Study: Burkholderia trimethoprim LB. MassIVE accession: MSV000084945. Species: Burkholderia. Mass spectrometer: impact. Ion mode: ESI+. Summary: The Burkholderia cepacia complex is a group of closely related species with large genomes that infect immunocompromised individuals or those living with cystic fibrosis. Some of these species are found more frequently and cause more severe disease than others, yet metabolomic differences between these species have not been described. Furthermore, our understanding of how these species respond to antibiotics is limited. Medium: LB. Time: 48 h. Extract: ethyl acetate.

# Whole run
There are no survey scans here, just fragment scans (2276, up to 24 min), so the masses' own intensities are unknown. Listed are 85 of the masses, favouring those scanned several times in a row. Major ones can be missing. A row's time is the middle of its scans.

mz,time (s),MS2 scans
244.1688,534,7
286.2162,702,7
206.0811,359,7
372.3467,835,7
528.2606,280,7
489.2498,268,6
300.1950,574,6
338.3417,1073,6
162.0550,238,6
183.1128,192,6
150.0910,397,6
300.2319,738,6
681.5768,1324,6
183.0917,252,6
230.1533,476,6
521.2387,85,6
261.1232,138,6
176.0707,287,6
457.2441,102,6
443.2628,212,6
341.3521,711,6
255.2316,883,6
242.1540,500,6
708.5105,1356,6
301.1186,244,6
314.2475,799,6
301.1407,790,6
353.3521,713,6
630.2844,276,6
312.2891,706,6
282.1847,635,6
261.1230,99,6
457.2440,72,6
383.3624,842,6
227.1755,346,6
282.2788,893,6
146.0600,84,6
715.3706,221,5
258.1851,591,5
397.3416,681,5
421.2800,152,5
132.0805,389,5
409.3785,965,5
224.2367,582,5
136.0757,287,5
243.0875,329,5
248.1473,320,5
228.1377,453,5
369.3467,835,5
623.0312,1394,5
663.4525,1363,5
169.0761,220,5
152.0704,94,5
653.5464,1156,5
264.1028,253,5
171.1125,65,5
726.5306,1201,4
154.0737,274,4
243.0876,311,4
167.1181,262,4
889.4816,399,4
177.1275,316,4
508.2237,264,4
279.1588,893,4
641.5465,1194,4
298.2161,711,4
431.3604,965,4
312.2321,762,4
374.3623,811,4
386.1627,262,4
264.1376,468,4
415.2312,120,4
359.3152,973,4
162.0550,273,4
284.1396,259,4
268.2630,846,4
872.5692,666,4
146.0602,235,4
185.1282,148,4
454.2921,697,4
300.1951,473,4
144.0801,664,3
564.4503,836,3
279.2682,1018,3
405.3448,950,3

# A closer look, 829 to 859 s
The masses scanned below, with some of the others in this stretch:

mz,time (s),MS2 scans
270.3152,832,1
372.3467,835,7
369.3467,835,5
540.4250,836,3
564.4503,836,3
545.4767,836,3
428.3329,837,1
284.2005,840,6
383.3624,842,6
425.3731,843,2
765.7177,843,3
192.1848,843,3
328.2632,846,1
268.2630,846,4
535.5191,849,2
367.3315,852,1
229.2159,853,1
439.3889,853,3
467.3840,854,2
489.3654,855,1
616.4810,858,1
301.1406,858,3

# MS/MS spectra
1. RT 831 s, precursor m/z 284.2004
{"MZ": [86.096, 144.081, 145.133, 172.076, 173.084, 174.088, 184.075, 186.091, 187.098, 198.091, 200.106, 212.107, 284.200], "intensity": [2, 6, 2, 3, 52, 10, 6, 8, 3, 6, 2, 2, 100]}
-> [M+H]+ of C19H25NO; best candidate, uncertain: 3-methyl-2-[(E)-non-2-enyl]-1H-quinolin-4-one, CCCCCCC=CCc1[nH]c2ccccc2c(=O)c1C. (p = 0.62). Class: Quinolines and derivatives.
Assigned peaks: 144.081 C10H10N+ (loss of C9H16O); 172.076 C11H10NO+ (loss of C8H16); 173.084 C11H11NO+•; 184.075 C12H10NO+ (loss of C7H16); 186.091 C12H12NO+ (loss of C7H14); 198.091 C13H12NO+ (loss of C6H14); 284.200 precursor
Candidates for C19H25NO [M+H]+, with the chance of each: 3-methyl-2-[(E)-non-2-enyl]-1H-quinolin-4-one, CCCCCCC=CCc1[nH]c2ccccc2c(=O)c1C: 0.62; 2-methyl-3-[(Z)-non-2-enyl]-1H-quinolin-4-one, CCCCCCC=CCc1c(C)[nH]c2ccccc2c1=O: 0.06; something else: 0.32

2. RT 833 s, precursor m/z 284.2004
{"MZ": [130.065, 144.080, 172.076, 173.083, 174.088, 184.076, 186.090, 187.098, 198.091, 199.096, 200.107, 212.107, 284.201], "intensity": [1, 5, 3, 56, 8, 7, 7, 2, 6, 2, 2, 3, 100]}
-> [M+H]+ of C19H25NO; best candidate, uncertain: 3-methyl-2-[(E)-non-2-enyl]-1H-quinolin-4-one, CCCCCCC=CCc1[nH]c2ccccc2c(=O)c1C. (p = 0.62).
Assigned peaks: 144.080 C10H10N+ (loss of C9H16O); 172.076 C11H10NO+ (loss of C8H16); 173.083 C11H11NO+•; 184.076 C12H10NO+ (loss of C7H16); 186.090 C12H12NO+ (loss of C7H14); 198.091 C13H12NO+ (loss of C6H14); 200.107 C13H14NO+ (loss of C6H12); 212.107 C14H14NO+ (loss of C5H12); 284.201 precursor
Candidates for C19H25NO [M+H]+, with the chance of each: 3-methyl-2-[(E)-non-2-enyl]-1H-quinolin-4-one, CCCCCCC=CCc1[nH]c2ccccc2c(=O)c1C: 0.62; 2-methyl-3-[(Z)-non-2-enyl]-1H-quinolin-4-one, CCCCCCC=CCc1c(C)[nH]c2ccccc2c1=O: 0.06; something else: 0.32

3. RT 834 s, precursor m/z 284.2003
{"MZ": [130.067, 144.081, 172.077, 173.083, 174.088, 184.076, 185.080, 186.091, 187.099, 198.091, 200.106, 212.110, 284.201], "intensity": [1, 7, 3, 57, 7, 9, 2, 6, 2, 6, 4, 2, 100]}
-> [M+H]+ of C19H25NO; best candidate, uncertain: 3-methyl-2-[(E)-non-2-enyl]-1H-quinolin-4-one, CCCCCCC=CCc1[nH]c2ccccc2c(=O)c1C. (p = 0.62). Class: Quinolines and derivatives.
Assigned peaks: 144.081 C10H10N+ (loss of C9H16O); 173.083 C11H11NO+•; 184.076 C12H10NO+ (loss of C7H16); 186.091 C12H12NO+ (loss of C7H14); 198.091 C13H12NO+ (loss of C6H14); 284.201 precursor
Candidates for C19H25NO [M+H]+, with the chance of each: 3-methyl-2-[(E)-non-2-enyl]-1H-quinolin-4-one, CCCCCCC=CCc1[nH]c2ccccc2c(=O)c1C: 0.62; 2-methyl-3-[(Z)-non-2-enyl]-1H-quinolin-4-one, CCCCCCC=CCc1c(C)[nH]c2ccccc2c1=O: 0.06; something else: 0.32

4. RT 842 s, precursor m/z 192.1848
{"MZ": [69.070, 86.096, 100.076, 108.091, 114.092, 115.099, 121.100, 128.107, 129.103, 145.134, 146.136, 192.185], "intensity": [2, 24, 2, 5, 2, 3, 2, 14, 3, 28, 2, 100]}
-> No annotation.

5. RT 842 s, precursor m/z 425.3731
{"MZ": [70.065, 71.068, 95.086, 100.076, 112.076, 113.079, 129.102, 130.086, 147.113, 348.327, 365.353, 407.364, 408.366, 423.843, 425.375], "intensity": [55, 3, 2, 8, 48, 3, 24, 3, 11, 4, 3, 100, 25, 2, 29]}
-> Likely formula C25H48N2O3 ([M+H]+, ion C25H49N2O3+). (p = 0.85).
Assigned peaks: 70.065 C4H8N+; 100.076 C5H10NO+; 112.076 C6H10NO+; 129.102 C6H13N2O+; 147.113 C6H15N2O2+; 348.327 C23H42NO+ (loss of C2H7NO2); 407.364 C25H47N2O2+ (loss of H2O); 425.375 precursor

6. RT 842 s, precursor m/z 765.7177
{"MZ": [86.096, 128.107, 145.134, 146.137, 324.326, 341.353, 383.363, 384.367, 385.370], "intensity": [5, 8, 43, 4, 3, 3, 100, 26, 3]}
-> Likely formula C23H46N2O2 ([2M+H]+, ion C46H93N4O4+). This ion alone may not settle the call. (p = 0.80).
Assigned peaks: 86.096 C5H12N+; 128.107 C7H14NO+; 145.134 C7H17N2O+; 383.363 C23H47N2O2+

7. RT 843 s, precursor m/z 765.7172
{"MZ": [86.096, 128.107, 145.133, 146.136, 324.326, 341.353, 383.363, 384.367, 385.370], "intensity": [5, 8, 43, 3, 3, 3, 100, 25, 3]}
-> Likely formula C23H46N2O2 ([2M+H]+, ion C46H93N4O4+). This ion alone may not settle the call. (p = 0.74).
Assigned peaks: 86.096 C5H12N+; 128.107 C7H14NO+; 145.133 C7H17N2O+; 383.363 C23H47N2O2+

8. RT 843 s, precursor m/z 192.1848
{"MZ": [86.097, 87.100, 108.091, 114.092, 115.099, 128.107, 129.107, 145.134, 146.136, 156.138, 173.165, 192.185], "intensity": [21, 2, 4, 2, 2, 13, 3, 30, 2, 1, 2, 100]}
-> No annotation.

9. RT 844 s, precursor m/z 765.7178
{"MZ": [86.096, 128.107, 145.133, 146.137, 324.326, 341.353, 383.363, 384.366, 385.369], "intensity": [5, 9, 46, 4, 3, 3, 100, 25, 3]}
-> Likely formula C23H46N2O2 ([2M+H]+, ion C46H93N4O4+). This ion alone may not settle the call. (p = 0.79).
Assigned peaks: 86.096 C5H12N+; 128.107 C7H14NO+; 145.133 C7H17N2O+; 383.363 C23H47N2O2+

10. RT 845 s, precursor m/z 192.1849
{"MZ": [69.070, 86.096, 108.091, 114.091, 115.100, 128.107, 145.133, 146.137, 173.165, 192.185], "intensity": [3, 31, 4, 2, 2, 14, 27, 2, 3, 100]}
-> No confident match or formula.

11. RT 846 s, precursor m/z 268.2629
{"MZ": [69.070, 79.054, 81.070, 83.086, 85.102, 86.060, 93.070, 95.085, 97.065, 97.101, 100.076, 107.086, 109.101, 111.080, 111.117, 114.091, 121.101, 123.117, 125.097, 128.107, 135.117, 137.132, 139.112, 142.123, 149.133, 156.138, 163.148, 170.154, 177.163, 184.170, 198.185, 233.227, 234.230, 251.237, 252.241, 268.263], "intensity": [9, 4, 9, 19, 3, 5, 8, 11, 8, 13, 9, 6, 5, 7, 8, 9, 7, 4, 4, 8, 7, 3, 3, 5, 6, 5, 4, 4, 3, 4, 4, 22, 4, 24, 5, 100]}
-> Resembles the [M+H]+ spectrum of FA 18:1 amide (m/z 282.2791); the precursor differs by -CH2. Likely C17H33NO, observed as [M+H]+. Most simply one CH2 fewer (demethylated form or lower homolog), position undetermined. Treat the relationship as a lead only.
Assigned peaks: 69.070 C5H9+ (loss of C12H25NO); 79.054 C6H7+; 81.070 C6H9+ (loss of C11H25NO); 83.086 C6H11+ (loss of C11H23NO); 85.102 C6H13+ (loss of C11H21NO); 86.060 C4H8NO+ (loss of C13H26); 93.070 C7H9+; 95.085 C7H11+ (loss of C10H23NO); 97.065 C6H9O+ (loss of C11H25N); 97.101 C7H13+ (loss of C10H21NO); 100.076 C5H10NO+ (loss of C12H24); 107.086 C8H11+; 109.101 C8H13+ (loss of C9H21NO); 111.080 C7H11O+ (loss of C10H23N); 111.117 C8H15+ (loss of C9H19NO); 114.091 C6H12NO+ (loss of C11H22); 121.101 C9H13+; 123.117 C9H15+ (loss of C8H19NO); 125.097 C8H13O+ (loss of C9H21N); 128.107 C7H14NO+ (loss of C10H20); 135.117 C10H15+; 137.132 C10H17+ (loss of C7H17NO); 139.112 C9H15O+ (loss of C8H19N); 142.123 C8H16NO+ (loss of C9H18); 156.138 C9H18NO+ (loss of C8H16); 233.227 C17H29+ (loss of H2O + NH3); 251.237 C17H31O+ (loss of NH3); 268.263 precursor

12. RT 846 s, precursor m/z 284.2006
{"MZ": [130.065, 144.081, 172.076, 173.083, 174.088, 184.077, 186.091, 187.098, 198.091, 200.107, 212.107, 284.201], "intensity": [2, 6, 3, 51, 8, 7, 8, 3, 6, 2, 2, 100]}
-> [M+H]+ of C19H25NO; best candidate, uncertain: 3-methyl-2-[(E)-non-2-enyl]-1H-quinolin-4-one, CCCCCCC=CCc1[nH]c2ccccc2c(=O)c1C. (p = 0.62).
Assigned peaks: 144.081 C10H10N+ (loss of C9H16O); 172.076 C11H10NO+ (loss of C8H16); 173.083 C11H11NO+•; 186.091 C12H12NO+ (loss of C7H14); 198.091 C13H12NO+ (loss of C6H14); 284.201 precursor
Candidates for C19H25NO [M+H]+, with the chance of each: 3-methyl-2-[(E)-non-2-enyl]-1H-quinolin-4-one, CCCCCCC=CCc1[nH]c2ccccc2c(=O)c1C: 0.62; 2-methyl-3-[(Z)-non-2-enyl]-1H-quinolin-4-one, CCCCCCC=CCc1c(C)[nH]c2ccccc2c1=O: 0.06; something else: 0.32

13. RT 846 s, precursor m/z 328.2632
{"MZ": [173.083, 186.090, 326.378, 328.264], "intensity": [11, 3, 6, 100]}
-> Best ion formula, uncertain: C22H34NO+. (p = 0.59).
Assigned peaks: 173.083 C11H11NO+•; 328.264 precursor
Candidates for C22H33NO [M+H]+, with the chance of each: 2-dodecyl-1-methylquinolin-4-one, CCCCCCCCCCCCc1cc(=O)c2ccccc2n1C: 0.28; CCCCCCCCCCCCc1cc(OC)c2ccccc2n1: 0.05; something else: 0.67

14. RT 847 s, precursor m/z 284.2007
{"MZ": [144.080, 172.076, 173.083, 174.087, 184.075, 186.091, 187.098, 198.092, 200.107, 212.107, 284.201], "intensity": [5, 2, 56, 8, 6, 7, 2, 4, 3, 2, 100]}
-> [M+H]+ of C19H25NO; best candidate, uncertain: 3-methyl-2-[(E)-non-2-enyl]-1H-quinolin-4-one, CCCCCCC=CCc1[nH]c2ccccc2c(=O)c1C. (p = 0.62).
Assigned peaks: 144.080 C10H10N+ (loss of C9H16O); 172.076 C11H10NO+ (loss of C8H16); 173.083 C11H11NO+•; 184.075 C12H10NO+ (loss of C7H16); 186.091 C12H12NO+ (loss of C7H14); 198.092 C13H12NO+ (loss of C6H14); 200.107 C13H14NO+ (loss of C6H12); 284.201 precursor
Candidates for C19H25NO [M+H]+, with the chance of each: 3-methyl-2-[(E)-non-2-enyl]-1H-quinolin-4-one, CCCCCCC=CCc1[nH]c2ccccc2c(=O)c1C: 0.62; 2-methyl-3-[(Z)-non-2-enyl]-1H-quinolin-4-one, CCCCCCC=CCc1c(C)[nH]c2ccccc2c1=O: 0.06; something else: 0.32

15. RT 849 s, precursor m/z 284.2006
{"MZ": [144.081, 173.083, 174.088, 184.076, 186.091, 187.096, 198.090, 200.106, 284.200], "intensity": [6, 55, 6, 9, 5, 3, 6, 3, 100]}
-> [M+H]+ of C19H25NO; best candidate, uncertain: 3-methyl-2-[(E)-non-2-enyl]-1H-quinolin-4-one, CCCCCCC=CCc1[nH]c2ccccc2c(=O)c1C. (p = 0.62).
Assigned peaks: 144.081 C10H10N+ (loss of C9H16O); 173.083 C11H11NO+•; 184.076 C12H10NO+ (loss of C7H16); 186.091 C12H12NO+ (loss of C7H14); 284.200 precursor
Candidates for C19H25NO [M+H]+, with the chance of each: 3-methyl-2-[(E)-non-2-enyl]-1H-quinolin-4-one, CCCCCCC=CCc1[nH]c2ccccc2c(=O)c1C: 0.62; 2-methyl-3-[(Z)-non-2-enyl]-1H-quinolin-4-one, CCCCCCC=CCc1c(C)[nH]c2ccccc2c1=O: 0.06; something else: 0.32

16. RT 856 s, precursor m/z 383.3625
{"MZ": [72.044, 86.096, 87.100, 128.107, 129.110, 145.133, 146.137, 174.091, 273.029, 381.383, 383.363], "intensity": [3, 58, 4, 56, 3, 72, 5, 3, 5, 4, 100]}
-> This mass peaks at the same time as that of scan 6, and together they fit one molecule, C23H46N2O2, as [2M+H]+ there and [M+H]+ here. So this ion is probably C23H47N2O2+.
Assigned peaks: 72.044 C3H6NO+; 86.096 C5H12N+; 128.107 C7H14NO+; 145.133 C7H17N2O+; 383.363 precursor
Candidates for C23H46N2O2 [M+H]+, with the chance of each: CCCCCCCCCCCCCCCC(=O)NCCCCCNC(C)=O (in silico): 0.19; something else: 0.81

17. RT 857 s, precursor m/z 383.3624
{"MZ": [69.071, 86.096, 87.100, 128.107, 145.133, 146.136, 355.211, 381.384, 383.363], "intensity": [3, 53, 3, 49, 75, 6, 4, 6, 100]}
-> This mass peaks at the same time as that of scan 6, and the two masses fit one molecule, C23H46N2O2, as [2M+H]+ there and [M+H]+ here. So this ion is probably C23H47N2O2+.
Assigned peaks: 69.071 C5H9+; 86.096 C5H12N+; 128.107 C7H14NO+; 145.133 C7H17N2O+; 383.363 precursor
Candidates for C23H46N2O2 [M+H]+, with the chance of each: CCCCCCCCCCCCCCCC(=O)NCCCCCNC(C)=O (in silico): 0.19; something else: 0.81

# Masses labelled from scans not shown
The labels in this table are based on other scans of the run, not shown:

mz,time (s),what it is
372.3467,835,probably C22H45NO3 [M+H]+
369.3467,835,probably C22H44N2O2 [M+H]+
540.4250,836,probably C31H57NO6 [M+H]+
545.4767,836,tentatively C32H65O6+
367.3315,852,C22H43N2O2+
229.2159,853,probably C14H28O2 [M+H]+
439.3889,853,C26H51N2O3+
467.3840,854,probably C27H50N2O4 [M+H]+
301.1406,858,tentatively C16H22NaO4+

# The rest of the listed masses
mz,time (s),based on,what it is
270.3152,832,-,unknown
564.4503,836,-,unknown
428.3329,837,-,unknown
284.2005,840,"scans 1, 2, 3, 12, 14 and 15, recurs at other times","tentatively 3-methyl-2-[(E)-non-2-enyl]-1H-quinolin-4-one, C19H25NO [M+H]+ (perhaps background, or a peak's tail)"
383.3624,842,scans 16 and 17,probably C23H46N2O2 [M+H]+
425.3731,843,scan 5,probably C25H48N2O3 [M+H]+
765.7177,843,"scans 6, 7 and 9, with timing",probably [2M+H]+ of the molecule that gives 383.3624 (C23H46N2O2)
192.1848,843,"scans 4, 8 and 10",unknown
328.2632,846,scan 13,tentatively C22H34NO+
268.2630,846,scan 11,probably C17H33NO [M+H]+
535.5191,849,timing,probably [2M+H]+ of the molecule that gives 268.2630 (C17H33NO)
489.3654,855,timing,probably [M+Na]+ of the molecule that gives 467.3840 (C27H50N2O4)
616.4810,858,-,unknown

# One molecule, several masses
- At 842 s, 2 masses probably come from one molecule, C23H46N2O2: 383.3624 [M+H]+ and 765.7177 [2M+H]+.
- At 846 s, 2 masses probably come from one molecule, C17H33NO: 268.2630 [M+H]+ and 535.5191 [2M+H]+.
- At 854 s, 2 masses probably come from one molecule, C27H50N2O4: 467.3840 [M+H]+ and 489.3654 [M+Na]+.